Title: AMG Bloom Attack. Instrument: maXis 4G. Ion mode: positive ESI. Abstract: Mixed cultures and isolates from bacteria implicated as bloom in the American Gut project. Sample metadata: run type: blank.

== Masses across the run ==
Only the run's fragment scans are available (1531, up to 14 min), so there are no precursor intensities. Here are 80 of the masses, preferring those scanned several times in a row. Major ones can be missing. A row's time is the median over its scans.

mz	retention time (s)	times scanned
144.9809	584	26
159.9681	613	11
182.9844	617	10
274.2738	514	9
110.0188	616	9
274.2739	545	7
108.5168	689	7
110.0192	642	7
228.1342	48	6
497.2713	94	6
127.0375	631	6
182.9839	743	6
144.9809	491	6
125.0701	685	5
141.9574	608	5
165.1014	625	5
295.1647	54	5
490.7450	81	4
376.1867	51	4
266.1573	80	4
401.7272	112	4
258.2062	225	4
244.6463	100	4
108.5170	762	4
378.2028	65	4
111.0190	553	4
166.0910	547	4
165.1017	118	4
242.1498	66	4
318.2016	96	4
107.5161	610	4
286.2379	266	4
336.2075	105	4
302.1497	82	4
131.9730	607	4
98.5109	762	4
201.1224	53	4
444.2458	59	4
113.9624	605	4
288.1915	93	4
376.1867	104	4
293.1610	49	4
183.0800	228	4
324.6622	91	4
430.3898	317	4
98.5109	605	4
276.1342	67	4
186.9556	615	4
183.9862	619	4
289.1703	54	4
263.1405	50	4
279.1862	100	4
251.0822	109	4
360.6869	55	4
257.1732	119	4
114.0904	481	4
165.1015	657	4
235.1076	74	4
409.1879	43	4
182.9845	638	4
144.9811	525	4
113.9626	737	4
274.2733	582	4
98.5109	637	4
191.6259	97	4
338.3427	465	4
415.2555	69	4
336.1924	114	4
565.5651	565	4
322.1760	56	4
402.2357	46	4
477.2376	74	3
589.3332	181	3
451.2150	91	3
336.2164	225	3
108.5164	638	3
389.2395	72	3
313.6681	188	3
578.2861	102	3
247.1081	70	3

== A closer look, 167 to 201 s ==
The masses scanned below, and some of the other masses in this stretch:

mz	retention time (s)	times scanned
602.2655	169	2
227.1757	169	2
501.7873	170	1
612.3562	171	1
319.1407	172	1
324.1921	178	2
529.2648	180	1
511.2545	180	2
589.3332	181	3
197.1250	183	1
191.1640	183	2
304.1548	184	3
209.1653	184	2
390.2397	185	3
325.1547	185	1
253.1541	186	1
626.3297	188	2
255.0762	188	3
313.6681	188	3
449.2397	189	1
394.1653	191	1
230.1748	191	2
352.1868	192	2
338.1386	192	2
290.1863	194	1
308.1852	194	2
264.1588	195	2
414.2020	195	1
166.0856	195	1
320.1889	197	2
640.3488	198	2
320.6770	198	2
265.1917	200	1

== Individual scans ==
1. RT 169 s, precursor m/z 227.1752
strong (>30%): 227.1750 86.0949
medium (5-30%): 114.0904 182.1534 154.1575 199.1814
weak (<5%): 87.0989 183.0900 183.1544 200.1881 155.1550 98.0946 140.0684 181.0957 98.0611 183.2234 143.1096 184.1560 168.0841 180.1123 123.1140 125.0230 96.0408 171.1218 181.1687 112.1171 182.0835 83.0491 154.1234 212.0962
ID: Ion C12H23N2O2+, likely [M+H]+ of C12H22N2O2; structure open. Confidence 0.91. Class: Carboxylic acids and derivatives. A better scan would help confirm this.
Ranked candidates for C12H22N2O2 [M+H]+: Cyclo(L-leucyl-leucyl), CC(C)CC1NC(=O)C(CC(C)C)NC1=O: 30%; Cyclo-(Leu-Ile), CCC(C)C1N=C(O)C(CC(C)C)N=C1O: 9%; cyclo(L-isoleucyl-isoleucyl), CCC(C)C1NC(=O)C(C(C)CC)NC1=O: 5%; none of these: 56%
Peak assignments: 227.1750 C12H23N2O2+ (precursor); 182.1534 C11H20NO+ (loss of CH3NO); 154.1575 C10H20N+ (loss of C2H3NO2); 114.0904 C6H12NO+; 86.0949 C5H12N+

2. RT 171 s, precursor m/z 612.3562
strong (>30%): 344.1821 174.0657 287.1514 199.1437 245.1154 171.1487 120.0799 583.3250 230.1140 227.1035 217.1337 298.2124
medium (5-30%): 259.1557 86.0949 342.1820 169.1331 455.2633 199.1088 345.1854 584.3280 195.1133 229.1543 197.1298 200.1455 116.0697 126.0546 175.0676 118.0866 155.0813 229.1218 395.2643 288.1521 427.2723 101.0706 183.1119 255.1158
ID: By mass alone: 169.1331 C9H17N2O+, 120.0799 C8H10N+, 118.0866 C5H12NO2+, 116.0697 C5H10NO2+, 101.0706 C4H9N2O+, 86.0949 C5H12N+. Possible markers: 120.0799 (phenylalanine immonium), 86.0949 (leucine or isoleucine immonium). No confident formula. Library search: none.

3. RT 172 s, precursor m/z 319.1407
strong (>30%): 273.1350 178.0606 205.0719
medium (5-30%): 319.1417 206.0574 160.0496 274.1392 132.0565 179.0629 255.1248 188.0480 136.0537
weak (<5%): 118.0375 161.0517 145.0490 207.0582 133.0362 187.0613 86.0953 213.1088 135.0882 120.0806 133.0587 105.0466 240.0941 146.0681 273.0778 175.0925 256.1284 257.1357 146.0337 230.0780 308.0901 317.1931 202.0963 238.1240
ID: Ion C15H19N4O4+, likely [M+H]+ of C15H18N4O4; structure open. Confidence 0.98. Class: Carboxylic acids and derivatives.
Peak assignments: 178.0606 C8H8N3O2+; 160.0496 C8H6N3O+

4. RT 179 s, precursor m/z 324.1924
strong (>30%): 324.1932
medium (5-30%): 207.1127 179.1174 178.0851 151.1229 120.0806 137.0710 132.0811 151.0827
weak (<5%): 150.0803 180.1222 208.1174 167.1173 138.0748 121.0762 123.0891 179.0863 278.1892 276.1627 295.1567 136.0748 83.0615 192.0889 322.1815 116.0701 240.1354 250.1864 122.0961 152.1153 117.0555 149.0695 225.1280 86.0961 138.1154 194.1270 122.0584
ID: By mass alone: 151.1229 C9H15N2+, 132.0811 C9H10N+, 122.0961 C8H12N+, 120.0806 C8H10N+, 116.0701 C5H10NO2+, 86.0961 C5H12N+. Possible markers: 120.0806 (phenylalanine immonium). Candidate ion formulas, none certain: C16H26N3O4+, score 0.48. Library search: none.

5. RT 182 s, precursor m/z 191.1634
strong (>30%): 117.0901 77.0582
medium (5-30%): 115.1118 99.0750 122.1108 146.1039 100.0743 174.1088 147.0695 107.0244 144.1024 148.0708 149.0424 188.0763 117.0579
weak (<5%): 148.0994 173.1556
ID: Ion C10H23O3+, likely [M+H]+ of C10H22O3; structure open. Confidence 0.82.
Ranked candidates for C10H22O3 [M+H]+: 1,1,1-triethoxybutane, CCCC(OCC)(OCC)OCC: 9%; 1,1-diethoxy-4-methylpentan-2-ol, CCOC(OCC)C(O)CC(C)C: 8%; 1-(1-butoxypropan-2-yloxy)propan-2-ol, CCCCOCC(C)OCC(C)O: 4%; CCCCOC(C)OCCC(C)O (in silico): 4%; none of these: 75%
Peak assignments: 117.0901 C6H13O2+ (loss of C4H10O); 115.1118 C7H15O+ (loss of C3H8O2); 77.0582 C3H9O2+

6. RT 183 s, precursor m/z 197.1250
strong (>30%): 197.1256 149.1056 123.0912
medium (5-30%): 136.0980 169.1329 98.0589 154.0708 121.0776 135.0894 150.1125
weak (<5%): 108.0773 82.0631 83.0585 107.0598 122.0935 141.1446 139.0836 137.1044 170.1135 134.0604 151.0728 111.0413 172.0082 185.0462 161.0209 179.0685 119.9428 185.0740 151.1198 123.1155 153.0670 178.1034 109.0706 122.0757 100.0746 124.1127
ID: By mass alone: 150.1125 C6H16NO3+, 123.0912 C7H11N2+. No confident formula. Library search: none.

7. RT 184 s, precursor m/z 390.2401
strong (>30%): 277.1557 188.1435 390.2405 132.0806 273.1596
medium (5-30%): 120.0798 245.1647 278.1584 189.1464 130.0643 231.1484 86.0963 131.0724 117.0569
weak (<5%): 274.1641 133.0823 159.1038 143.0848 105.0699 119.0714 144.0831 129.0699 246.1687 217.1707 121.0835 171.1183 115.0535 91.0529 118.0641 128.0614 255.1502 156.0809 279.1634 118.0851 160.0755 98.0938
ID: By mass alone: 132.0806 C9H10N+, 130.0643 C9H8N+, 120.0798 C8H10N+, 86.0963 C5H12N+. Possible markers: 120.0798 (phenylalanine immonium). Candidate ion formulas, none certain: C19H37NO5P+, score 0.27. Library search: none.

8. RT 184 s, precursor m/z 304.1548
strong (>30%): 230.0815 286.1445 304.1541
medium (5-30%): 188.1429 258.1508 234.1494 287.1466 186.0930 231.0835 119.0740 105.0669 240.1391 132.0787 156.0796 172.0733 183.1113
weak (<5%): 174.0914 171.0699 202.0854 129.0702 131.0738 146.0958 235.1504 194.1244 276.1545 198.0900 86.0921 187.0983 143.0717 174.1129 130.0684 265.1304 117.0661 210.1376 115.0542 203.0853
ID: Best ion formula, uncertain: C17H22NO4+. A better scan would help confirm this. Confidence 0.87.
Ranked candidates: Hydromorphinol, CN1CCC23c4c5ccc(O)c4OC2C(O)CCC3(O)C1C5 as [M+H]+: 10%; CCCCOC=c1cc2c(cc1CC)=C(O)C(C(=O)O)=CN2 as [M+H]+: 5%; CCc1cc2c(cc1=COCC(C)C)NC=C(C(=O)O)C=2O as [M+H]+: 4%; Balfourodinium, COC1=C2CC(C(C)(C)O)[O+]=C2N(C)c2c(OC)cccc21 as [M]+: 3%; none of these: 78%
Peak assignments: 304.1541 C17H22NO4+ (precursor); 230.0815 C13H12NO3+ (loss of C4H10O); 202.0854 C12H12NO2+; 188.1429 C13H18N+; 174.0914 C11H12NO+; 156.0796 C11H10N+; 129.0702 C10H9+

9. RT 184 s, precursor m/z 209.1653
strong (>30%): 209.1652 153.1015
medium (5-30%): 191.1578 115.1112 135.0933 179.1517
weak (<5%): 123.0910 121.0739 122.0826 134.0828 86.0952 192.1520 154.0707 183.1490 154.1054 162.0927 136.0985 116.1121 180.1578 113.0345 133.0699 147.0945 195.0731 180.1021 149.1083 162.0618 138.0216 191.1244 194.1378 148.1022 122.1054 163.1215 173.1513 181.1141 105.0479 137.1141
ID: Ion C12H21N2O+, likely [M+H]+ of C12H20N2O; structure open. Confidence 0.85.
Ranked candidates for C12H20N2O [M+H]+: Cc1cc(N(C)CC(C)C)c(CO)cn1: 9%; [4-[butyl(methyl)amino]-6-methyl-3-pyridinyl]methanol, CCCCN(C)c1cc(C)ncc1CO: 3%; none of these: 88%
Peak assignments: 209.1652 C12H21N2O+ (precursor); 183.1490 C10H19N2O+ (loss of C2H2); 153.1015 C8H13N2O+ (loss of C4H8); 123.0910 C7H11N2+ (loss of C5H10O); 115.1112 C7H15O+ (loss of C5H6N2); 86.0952 C5H12N+

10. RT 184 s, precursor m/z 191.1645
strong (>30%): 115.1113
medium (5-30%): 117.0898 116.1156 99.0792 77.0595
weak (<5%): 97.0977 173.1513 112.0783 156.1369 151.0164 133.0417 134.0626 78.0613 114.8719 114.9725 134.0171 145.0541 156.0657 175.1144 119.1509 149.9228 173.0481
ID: Ion C10H23O3+, likely [M+H]+ of C10H22O3; structure open. Confidence 0.89. Class: Organooxygen compounds. A better scan would help confirm this.
Ranked candidates for C10H22O3 [M+H]+: 1-(1-butoxypropan-2-yloxy)propan-2-ol, CCCCOCC(C)OCC(C)O: 13%; none of these: 87%
Peak assignments: 117.0898 C6H13O2+ (loss of C4H10O); 115.1113 C7H15O+ (loss of C3H8O2); 99.0792 C6H11O+; 77.0595 C3H9O2+

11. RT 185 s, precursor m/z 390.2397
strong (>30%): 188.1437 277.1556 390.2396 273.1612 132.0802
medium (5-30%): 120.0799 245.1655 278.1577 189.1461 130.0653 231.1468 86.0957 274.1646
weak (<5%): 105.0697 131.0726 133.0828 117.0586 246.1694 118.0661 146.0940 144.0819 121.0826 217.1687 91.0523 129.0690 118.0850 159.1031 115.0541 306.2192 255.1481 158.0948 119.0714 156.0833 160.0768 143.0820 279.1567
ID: Best ion formula, uncertain: C21H32N3O4+.

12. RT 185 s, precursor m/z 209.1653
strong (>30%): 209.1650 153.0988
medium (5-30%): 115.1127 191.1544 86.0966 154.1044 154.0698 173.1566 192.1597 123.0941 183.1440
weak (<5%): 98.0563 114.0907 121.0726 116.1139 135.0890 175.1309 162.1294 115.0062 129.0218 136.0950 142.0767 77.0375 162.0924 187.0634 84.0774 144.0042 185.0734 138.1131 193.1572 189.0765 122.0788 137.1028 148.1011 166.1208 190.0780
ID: Composition C12H21N2O+; not identified further. A better scan would help confirm this.

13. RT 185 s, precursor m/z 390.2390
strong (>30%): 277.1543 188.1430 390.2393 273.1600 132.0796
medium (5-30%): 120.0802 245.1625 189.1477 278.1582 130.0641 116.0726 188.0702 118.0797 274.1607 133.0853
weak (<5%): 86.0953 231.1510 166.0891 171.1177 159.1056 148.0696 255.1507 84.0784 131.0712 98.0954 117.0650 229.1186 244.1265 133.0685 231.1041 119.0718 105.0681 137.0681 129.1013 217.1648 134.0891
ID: Best ion formula, uncertain: C21H32N3O4+. Confidence 0.78.
Peak assignments: 390.2393 C21H32N3O4+ (precursor); 277.1543 C15H21N2O3+; 273.1600 C16H21N2O2+; 245.1625 C15H21N2O+; 188.1430 C13H18N+; 188.0702 C11H10NO2+; 132.0796 C9H10N+; 130.0641 C9H8N+; 120.0802 C8H10N+; 86.0953 C5H12N+

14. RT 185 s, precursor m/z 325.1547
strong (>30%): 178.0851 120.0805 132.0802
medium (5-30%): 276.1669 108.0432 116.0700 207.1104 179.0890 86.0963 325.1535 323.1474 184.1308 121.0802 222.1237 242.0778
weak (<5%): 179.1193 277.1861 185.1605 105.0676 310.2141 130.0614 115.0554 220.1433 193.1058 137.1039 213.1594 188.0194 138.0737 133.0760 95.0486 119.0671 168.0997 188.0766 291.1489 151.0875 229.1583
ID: Ion C19H21N2O3+, likely [M+H]+ of C19H20N2O3; structure open. Confidence 0.88.
Ranked candidates for C19H20N2O3 [M+H]+: NC(Cc1ccccc1)C(=O)N1Cc2ccccc2CC1C(=O)O: 48%; O=C(O)C(Cc1ccccc1)NC(=O)C1Cc2ccccc2CN1: 14%; none of these: 38%
Peak assignments: 207.1104 C11H15N2O2+; 178.0851 C10H12NO2+; 132.0802 C9H10N+; 120.0805 C8H10N+; 116.0700 C5H10NO2+; 108.0432 C6H6NO+; 86.0963 C5H12N+

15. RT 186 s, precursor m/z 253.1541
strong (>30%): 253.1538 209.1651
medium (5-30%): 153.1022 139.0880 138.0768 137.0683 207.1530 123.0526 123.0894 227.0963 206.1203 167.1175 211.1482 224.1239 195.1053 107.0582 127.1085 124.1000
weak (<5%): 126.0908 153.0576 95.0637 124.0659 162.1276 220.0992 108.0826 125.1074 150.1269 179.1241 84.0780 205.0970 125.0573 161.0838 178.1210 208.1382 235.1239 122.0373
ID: Precursor loses C2H5NO2 to 178.1210. By mass alone: 167.1175 C9H15N2O+, 162.1276 C11H16N+, 153.1022 C8H13N2O+, 150.1269 C10H16N+, 125.1074 C7H13N2+. No confident formula. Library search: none.

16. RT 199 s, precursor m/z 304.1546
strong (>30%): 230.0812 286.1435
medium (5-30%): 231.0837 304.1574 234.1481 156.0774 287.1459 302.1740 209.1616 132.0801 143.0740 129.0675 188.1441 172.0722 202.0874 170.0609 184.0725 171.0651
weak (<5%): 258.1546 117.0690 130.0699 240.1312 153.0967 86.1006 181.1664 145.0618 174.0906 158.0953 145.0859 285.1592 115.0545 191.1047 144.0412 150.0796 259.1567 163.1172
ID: Ion C17H22NO4+, likely [M+H]+ of C17H21NO4; structure open. Confidence 0.82.
Peak assignments: 286.1435 C17H20NO3+ (loss of H2O); 234.1481 C14H20NO2+ (loss of C3H2O2); 230.0812 C13H12NO3+ (loss of C4H10O); 171.0651 C8H11O4+; 132.0801 C9H10N+; 117.0690 C9H9+

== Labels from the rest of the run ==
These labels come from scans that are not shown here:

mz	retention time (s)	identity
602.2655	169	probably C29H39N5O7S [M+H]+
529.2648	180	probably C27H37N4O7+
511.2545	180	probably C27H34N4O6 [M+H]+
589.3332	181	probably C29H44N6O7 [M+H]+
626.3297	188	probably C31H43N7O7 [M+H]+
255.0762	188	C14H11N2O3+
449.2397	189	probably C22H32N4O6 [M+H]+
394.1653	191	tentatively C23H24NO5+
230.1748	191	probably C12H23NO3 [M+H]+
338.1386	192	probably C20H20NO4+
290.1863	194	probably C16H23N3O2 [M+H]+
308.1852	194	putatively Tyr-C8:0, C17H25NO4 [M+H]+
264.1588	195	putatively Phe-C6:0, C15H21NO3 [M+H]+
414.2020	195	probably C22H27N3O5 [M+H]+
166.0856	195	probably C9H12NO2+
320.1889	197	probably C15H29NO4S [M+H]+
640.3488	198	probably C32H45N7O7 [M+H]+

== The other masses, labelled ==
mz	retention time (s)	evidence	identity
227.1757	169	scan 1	probably C12H22N2O2 [M+H]+
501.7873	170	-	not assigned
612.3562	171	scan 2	not assigned
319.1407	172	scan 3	probably C15H18N4O4 [M+H]+
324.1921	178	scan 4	not assigned
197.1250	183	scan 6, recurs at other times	not assigned (perhaps background, or a peak's tail)
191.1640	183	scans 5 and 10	probably C10H22O3 [M+H]+
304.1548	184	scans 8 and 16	probably C17H21NO4 [M+H]+
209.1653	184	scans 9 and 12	probably C12H20N2O [M+H]+
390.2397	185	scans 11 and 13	tentatively C21H32N3O4+
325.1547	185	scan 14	probably C19H20N2O3 [M+H]+
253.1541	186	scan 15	not assigned
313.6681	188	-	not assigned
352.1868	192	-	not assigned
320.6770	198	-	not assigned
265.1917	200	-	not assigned